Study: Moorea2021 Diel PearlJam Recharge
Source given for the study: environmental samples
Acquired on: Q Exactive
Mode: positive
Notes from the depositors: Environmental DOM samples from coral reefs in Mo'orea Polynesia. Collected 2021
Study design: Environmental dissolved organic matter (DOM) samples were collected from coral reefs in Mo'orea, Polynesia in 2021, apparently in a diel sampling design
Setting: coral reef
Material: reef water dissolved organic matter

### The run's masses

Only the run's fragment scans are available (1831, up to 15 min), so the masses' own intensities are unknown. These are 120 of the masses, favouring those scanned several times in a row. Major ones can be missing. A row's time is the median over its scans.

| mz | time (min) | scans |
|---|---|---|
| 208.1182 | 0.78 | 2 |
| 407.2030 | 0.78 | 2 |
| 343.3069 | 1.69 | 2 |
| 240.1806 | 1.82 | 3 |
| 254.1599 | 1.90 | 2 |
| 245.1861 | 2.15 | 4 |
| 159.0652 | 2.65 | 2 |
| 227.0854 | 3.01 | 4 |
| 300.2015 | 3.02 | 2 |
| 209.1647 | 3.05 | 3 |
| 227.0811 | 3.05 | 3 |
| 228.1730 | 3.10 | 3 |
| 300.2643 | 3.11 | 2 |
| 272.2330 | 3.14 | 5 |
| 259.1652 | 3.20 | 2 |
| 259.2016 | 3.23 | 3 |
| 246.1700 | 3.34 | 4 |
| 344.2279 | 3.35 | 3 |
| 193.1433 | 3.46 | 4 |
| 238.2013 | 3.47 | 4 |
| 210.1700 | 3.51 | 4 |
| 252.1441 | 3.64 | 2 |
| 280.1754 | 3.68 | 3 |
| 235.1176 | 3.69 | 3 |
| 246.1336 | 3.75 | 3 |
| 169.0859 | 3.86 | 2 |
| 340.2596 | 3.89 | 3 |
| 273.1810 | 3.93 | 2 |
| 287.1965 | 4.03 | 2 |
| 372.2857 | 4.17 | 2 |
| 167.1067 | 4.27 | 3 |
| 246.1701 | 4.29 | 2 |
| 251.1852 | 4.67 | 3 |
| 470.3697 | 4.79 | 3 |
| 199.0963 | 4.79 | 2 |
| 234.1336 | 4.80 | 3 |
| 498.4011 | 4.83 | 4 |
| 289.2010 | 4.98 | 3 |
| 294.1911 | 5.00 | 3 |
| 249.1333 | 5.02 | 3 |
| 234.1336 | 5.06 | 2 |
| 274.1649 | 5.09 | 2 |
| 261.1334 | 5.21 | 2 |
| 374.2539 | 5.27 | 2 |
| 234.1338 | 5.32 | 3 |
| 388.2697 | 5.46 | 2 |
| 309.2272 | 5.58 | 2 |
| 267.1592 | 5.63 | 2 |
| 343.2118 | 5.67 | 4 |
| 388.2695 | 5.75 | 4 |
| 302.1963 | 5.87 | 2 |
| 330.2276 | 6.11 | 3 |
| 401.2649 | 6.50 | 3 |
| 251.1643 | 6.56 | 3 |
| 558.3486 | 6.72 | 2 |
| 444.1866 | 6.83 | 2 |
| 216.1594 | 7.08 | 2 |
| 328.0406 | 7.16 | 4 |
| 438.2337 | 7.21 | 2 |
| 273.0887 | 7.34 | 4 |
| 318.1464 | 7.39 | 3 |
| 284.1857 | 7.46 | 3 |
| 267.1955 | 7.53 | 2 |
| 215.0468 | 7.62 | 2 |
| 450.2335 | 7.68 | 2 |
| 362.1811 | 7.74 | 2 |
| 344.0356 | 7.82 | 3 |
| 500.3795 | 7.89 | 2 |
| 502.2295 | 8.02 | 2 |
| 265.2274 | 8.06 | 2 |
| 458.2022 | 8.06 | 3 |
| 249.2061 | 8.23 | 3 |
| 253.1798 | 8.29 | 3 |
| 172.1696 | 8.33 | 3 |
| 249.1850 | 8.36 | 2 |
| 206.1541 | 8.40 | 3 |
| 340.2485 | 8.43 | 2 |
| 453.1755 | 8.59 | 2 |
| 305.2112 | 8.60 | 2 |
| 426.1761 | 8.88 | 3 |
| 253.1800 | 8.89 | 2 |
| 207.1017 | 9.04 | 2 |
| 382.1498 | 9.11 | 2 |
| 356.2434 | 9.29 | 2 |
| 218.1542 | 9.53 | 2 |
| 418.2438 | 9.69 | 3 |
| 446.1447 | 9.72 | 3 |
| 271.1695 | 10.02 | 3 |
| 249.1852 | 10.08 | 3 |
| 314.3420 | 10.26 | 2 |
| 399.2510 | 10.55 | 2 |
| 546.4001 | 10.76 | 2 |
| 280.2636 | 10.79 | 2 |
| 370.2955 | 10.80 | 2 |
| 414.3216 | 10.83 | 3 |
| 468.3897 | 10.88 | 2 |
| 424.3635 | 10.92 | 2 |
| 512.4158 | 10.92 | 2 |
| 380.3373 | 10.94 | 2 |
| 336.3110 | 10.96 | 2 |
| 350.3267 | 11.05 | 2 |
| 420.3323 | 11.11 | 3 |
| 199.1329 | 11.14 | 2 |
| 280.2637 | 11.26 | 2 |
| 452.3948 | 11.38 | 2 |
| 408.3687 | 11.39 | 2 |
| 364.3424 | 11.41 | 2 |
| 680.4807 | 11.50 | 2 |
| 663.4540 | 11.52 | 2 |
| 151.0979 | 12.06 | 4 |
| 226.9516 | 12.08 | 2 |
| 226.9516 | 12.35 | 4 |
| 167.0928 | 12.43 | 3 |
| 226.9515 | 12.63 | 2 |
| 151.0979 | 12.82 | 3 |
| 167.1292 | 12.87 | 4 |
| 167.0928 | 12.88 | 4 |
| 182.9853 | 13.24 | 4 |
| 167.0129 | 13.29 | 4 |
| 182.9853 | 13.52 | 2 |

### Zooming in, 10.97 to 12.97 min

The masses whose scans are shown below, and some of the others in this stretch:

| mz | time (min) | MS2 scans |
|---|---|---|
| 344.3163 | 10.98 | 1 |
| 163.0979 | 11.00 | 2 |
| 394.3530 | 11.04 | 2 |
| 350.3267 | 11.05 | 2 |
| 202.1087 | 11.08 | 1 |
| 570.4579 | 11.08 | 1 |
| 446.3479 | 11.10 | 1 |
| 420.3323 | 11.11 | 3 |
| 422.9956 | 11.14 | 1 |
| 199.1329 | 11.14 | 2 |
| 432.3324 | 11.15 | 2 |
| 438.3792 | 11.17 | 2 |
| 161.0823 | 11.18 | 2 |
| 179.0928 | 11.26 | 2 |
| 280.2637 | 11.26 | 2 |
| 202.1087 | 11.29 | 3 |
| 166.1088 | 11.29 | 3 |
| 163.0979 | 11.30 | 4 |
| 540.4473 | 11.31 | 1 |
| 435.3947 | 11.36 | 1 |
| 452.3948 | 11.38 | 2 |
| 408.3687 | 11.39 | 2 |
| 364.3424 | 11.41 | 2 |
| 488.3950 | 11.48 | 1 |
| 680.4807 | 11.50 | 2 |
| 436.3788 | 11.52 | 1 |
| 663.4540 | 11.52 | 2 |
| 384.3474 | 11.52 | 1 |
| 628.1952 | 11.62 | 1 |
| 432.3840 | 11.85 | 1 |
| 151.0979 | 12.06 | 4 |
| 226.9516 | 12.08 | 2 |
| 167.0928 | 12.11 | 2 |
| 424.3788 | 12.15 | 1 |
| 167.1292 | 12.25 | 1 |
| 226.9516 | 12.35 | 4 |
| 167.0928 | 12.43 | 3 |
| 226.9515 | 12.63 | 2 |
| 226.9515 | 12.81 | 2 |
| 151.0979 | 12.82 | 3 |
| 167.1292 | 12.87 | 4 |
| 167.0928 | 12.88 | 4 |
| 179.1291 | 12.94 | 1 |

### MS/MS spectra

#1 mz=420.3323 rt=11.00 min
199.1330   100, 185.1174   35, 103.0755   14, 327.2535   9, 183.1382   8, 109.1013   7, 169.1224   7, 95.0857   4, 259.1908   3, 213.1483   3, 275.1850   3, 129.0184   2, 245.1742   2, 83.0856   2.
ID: Composition C22H46NO6+; not identified further. Class: Fatty Acyls.
Peaks: 327.2535: C19H35O4+; 199.1330: C11H19O3+; 185.1174: C10H17O3+; 183.1382: C11H19O2+; 169.1224: C10H17O2+; 109.1013: C8H13+; 103.0755: C5H11O2+

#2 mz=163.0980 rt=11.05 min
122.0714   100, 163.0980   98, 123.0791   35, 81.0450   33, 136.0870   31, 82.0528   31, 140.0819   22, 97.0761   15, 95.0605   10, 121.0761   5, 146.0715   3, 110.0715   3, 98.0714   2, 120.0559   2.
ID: Composition C8H11N4+; not identified further.
Peaks: 163.0980: C8H11N4+ precursor; 136.0870: C7H10N3+; 123.0791: C6H9N3+•; 122.0714: C6H8N3+; 121.0761: C7H9N2+; 97.0761: C5H9N2+; 95.0605: C5H7N2+; 81.0450: C4H5N2+

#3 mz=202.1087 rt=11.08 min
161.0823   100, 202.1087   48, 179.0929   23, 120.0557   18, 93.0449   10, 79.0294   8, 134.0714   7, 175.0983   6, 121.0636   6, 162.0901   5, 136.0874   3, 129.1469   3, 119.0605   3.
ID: Composition C10H12N5+; not identified further.
Peaks: 202.1087: C10H12N5+ precursor; 175.0983: C9H11N4+; 161.0823: C8H9N4+; 134.0714: C7H8N3+; 120.0557: C6H6N3+; 93.0449: C5H5N2+; 79.0294: C4H3N2+

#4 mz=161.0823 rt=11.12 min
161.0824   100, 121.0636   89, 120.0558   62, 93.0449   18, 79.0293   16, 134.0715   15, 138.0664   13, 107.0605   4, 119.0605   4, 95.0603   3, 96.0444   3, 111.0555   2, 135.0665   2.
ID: Composition C8H9N4+; not identified further.
Peaks: 161.0824: C8H9N4+ precursor; 134.0715: C7H8N3+; 121.0636: C6H7N3+•; 120.0558: C6H6N3+; 119.0605: C7H7N2+; 107.0605: C6H7N2+; 93.0449: C5H5N2+; 79.0293: C4H3N2+

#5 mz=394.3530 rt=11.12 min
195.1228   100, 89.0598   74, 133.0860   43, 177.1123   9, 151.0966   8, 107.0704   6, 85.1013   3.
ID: C21H48NO5+; most likely C21H44O5 as [M+NH4]+. No structure assigned. Class: Organooxygen compounds.
Peaks: 195.1228: C8H19O5+; 151.0966: C6H15O4+; 107.0704: C4H11O3+
Candidates for C21H44O5 [M+NH4]+, with the chance of each: 2-[2-[2-(2-tridecoxyethoxy)ethoxy]ethoxy]ethanol, CCCCCCCCCCCCCOCCOCCOCCOCCO, p=0.13; 2-[2-[2-(2-tridecan-7-yloxyethoxy)ethoxy]ethoxy]ethanol, CCCCCCC(CCCCCC)OCCOCCOCCOCCO, p=0.06; CCCCCCCCCCCC(C)OCCOCCOCCOCCO (in silico), p=0.04; none of these, p=0.77

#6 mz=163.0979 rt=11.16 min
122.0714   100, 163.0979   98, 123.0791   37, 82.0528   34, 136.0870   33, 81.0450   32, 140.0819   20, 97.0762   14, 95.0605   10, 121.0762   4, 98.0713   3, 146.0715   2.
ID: Composition C8H11N4+; not identified further.
Peaks: 163.0979: C8H11N4+ precursor; 136.0870: C7H10N3+; 123.0791: C6H9N3+•; 122.0714: C6H8N3+; 121.0762: C7H9N2+; 97.0762: C5H9N2+; 95.0605: C5H7N2+; 81.0450: C4H5N2+

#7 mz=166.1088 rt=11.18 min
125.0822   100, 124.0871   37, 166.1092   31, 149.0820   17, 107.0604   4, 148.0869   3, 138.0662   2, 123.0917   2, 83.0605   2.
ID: Composition C7H12N5+; not identified further.
Peaks: 166.1092: C7H12N5+ precursor; 149.0820: C7H9N4+; 125.0822: C5H9N4+; 124.0871: C6H10N3+

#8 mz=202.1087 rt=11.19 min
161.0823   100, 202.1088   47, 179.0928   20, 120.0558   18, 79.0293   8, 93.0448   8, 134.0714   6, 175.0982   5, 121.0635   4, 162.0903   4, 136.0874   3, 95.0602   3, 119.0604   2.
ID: Composition C10H12N5+; not identified further.
Peaks: 202.1088: C10H12N5+ precursor; 175.0982: C9H11N4+; 161.0823: C8H9N4+; 134.0714: C7H8N3+; 120.0558: C6H6N3+; 93.0448: C5H5N2+; 79.0293: C4H3N2+

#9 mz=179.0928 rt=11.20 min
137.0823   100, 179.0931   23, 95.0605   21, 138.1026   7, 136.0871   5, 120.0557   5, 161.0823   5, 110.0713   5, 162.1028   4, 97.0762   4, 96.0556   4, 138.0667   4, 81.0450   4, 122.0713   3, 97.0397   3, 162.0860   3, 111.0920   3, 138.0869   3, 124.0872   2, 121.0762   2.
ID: Composition C8H11N4O+; not identified further.
Peaks: 179.0931: C8H11N4O+ precursor; 161.0823: C8H9N4+; 137.0823: C6H9N4+; 136.0871: C7H10N3+; 120.0557: C6H6N3+; 110.0713: C5H8N3+; 97.0762: C5H9N2+; 95.0605: C5H7N2+

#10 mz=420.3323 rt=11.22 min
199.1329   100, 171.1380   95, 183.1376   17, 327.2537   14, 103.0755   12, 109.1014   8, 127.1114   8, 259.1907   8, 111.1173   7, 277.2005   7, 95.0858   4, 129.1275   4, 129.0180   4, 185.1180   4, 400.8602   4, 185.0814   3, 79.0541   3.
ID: C22H46NO6+; most likely C22H42O6 as [M+NH4]+. No structure assigned.
Peaks: 327.2537: C19H35O4+; 277.2005: C14H29O5+; 259.1907: C14H27O4+; 199.1329: C11H19O3+; 183.1376: C11H19O2+; 171.1380: C10H19O2+; 129.1275: C8H17O+; 127.1114: C8H15O+; 111.1173: C8H15+; 109.1014: C8H13+; 103.0755: C5H11O2+; 95.0858: C7H11+

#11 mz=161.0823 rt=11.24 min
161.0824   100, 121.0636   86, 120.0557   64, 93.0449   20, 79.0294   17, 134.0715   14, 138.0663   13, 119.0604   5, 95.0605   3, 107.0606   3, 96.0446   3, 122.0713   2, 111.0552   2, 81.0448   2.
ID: Composition C8H9N4+; not identified further.
Peaks: 161.0824: C8H9N4+ precursor; 134.0715: C7H8N3+; 121.0636: C6H7N3+•; 120.0557: C6H6N3+; 119.0604: C7H7N2+; 95.0605: C5H7N2+; 93.0449: C5H5N2+; 79.0294: C4H3N2+

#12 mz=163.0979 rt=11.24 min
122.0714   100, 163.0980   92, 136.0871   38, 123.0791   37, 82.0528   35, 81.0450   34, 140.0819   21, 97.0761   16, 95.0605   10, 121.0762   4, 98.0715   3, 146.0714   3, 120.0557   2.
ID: Composition C8H11N4+; not identified further.
Peaks: 163.0980: C8H11N4+ precursor; 136.0871: C7H10N3+; 123.0791: C6H9N3+•; 122.0714: C6H8N3+; 121.0762: C7H9N2+; 97.0761: C5H9N2+; 95.0605: C5H7N2+; 81.0450: C4H5N2+

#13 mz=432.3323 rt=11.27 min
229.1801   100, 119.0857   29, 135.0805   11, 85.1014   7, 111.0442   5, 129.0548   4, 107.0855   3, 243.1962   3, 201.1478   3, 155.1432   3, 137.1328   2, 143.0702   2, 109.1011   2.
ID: Composition C23H46NO6+; not identified further. Class: Glycerolipids.
Peaks: 229.1801: C13H25O3+; 135.0805: C9H11O+; 119.0857: C9H11+; 111.0442: C6H7O2+; 85.1014: C6H13+

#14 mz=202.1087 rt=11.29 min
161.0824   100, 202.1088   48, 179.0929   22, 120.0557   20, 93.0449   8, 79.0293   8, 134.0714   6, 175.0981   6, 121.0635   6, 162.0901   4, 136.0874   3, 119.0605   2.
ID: Composition C10H12N5+; not identified further.
Peaks: 202.1088: C10H12N5+ precursor; 175.0981: C9H11N4+; 161.0824: C8H9N4+; 134.0714: C7H8N3+; 120.0557: C6H6N3+; 93.0449: C5H5N2+; 79.0293: C4H3N2+

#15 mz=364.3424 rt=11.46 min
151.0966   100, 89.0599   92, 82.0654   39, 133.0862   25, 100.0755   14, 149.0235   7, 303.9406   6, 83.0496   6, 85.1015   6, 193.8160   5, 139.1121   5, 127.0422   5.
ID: Composition C20H46NO4+; not identified further. Class: Organooxygen compounds.
Peaks: 151.0966: C6H15O4+; 139.1121: C9H15O+; 85.1015: C6H13+; 83.0496: C5H7O+

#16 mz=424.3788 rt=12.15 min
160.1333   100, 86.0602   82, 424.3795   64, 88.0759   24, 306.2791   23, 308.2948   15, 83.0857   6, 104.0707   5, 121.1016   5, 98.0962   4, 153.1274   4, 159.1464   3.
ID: C26H50NO3+; most likely C26H49NO3 as [M+H]+. No structure assigned.
Peaks: 424.3795: C26H50NO3+ precursor; 308.2948: C20H38NO+; 306.2791: C20H36NO+; 160.1333: C8H18NO2+; 121.1016: C9H13+; 104.0707: C4H10NO2+; 98.0962: C6H12N+; 88.0759: C4H10NO+; 86.0602: C4H8NO+; 83.0857: C6H11+

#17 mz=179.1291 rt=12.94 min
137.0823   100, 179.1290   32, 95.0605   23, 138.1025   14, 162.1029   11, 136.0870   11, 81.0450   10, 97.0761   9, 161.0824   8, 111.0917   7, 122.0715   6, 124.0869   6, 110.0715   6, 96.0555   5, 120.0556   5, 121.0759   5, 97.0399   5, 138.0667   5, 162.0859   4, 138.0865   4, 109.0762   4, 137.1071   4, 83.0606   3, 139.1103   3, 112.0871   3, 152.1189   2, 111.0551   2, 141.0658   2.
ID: Composition C9H15N4+; not identified further.
Peaks: 179.1290: C9H15N4+ precursor; 162.1029: C9H12N3+; 138.1025: C7H12N3+; 137.0823: C6H9N4+; 136.0870: C7H10N3+; 124.0869: C6H10N3+; 122.0715: C6H8N3+; 121.0759: C7H9N2+; 120.0556: C6H6N3+; 111.0917: C6H11N2+; 110.0715: C5H8N3+; 97.0761: C5H9N2+; 96.0555: C4H6N3+; 95.0605: C5H7N2+; 81.0450: C4H5N2+

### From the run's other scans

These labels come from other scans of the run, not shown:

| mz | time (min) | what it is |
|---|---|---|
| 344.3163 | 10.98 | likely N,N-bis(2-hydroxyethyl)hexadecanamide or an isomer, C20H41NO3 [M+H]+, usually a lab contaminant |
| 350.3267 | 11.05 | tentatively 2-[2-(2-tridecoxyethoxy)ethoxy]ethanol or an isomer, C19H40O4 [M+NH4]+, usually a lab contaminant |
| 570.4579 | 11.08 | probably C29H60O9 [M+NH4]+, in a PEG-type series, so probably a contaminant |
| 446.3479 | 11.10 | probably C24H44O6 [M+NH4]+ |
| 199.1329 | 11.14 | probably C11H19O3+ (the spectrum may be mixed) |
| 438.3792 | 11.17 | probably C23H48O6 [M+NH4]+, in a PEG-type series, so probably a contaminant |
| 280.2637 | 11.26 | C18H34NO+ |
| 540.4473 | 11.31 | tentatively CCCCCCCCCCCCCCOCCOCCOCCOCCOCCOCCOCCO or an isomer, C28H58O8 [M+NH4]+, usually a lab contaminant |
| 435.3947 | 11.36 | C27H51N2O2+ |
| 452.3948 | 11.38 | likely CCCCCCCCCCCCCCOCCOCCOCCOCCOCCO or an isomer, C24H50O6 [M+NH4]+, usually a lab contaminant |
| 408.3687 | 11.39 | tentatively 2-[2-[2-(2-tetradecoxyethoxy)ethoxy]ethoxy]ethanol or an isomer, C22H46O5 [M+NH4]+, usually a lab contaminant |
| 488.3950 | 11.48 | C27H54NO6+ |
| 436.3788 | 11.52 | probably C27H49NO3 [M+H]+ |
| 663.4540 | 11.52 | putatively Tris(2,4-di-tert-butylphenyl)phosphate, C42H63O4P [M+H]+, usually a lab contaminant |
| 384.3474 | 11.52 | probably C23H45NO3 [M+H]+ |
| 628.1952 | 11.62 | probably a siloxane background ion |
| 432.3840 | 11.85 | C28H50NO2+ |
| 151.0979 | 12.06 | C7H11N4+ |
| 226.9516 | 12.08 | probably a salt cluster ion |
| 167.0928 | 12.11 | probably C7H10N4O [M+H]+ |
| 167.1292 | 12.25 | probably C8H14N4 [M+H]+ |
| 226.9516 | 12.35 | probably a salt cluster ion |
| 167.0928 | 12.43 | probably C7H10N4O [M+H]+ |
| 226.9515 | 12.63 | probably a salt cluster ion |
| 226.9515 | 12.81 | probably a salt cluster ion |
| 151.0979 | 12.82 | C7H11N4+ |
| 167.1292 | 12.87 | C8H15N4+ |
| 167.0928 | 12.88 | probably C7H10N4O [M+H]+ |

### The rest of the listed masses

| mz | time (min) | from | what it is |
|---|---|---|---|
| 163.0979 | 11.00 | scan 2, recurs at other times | C8H11N4+ (perhaps background, or a peak's tail) |
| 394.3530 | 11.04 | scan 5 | probably C21H44O5 [M+NH4]+, in a PEG-type series, so probably a contaminant |
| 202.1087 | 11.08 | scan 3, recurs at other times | C10H12N5+ (perhaps background, or a peak's tail) |
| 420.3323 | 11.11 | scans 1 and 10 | probably C22H42O6 [M+NH4]+ |
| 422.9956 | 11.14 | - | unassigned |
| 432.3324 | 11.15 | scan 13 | C23H46NO6+ |
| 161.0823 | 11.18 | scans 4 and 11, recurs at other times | C8H9N4+ (perhaps background, or a peak's tail) |
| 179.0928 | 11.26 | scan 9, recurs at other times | C8H11N4O+ (perhaps background, or a peak's tail) |
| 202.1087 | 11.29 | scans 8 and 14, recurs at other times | C10H12N5+ (perhaps background, or a peak's tail) |
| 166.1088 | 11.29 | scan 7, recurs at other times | C7H12N5+ (perhaps background, or a peak's tail) |
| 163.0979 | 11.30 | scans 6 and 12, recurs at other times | C8H11N4+ (perhaps background, or a peak's tail) |
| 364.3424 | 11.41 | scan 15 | C20H46NO4+, in a PEG-type series, so probably a contaminant |
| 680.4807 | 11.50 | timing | probably [M+NH4]+ of the molecule that gives 663.4540 (putatively Tris(2,4-di-tert-butylphenyl)phosphate), usually a lab contaminant |
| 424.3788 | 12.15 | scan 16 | probably C26H49NO3 [M+H]+ |
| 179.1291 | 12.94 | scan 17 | C9H15N4+ |

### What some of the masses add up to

- At 11.52 min, 2 masses probably come from one molecule, putatively Tris(2,4-di-tert-butylphenyl)phosphate (C42H63O4P), usually a lab contaminant: 663.4540 [M+H]+ and 680.4807 [M+NH4]+.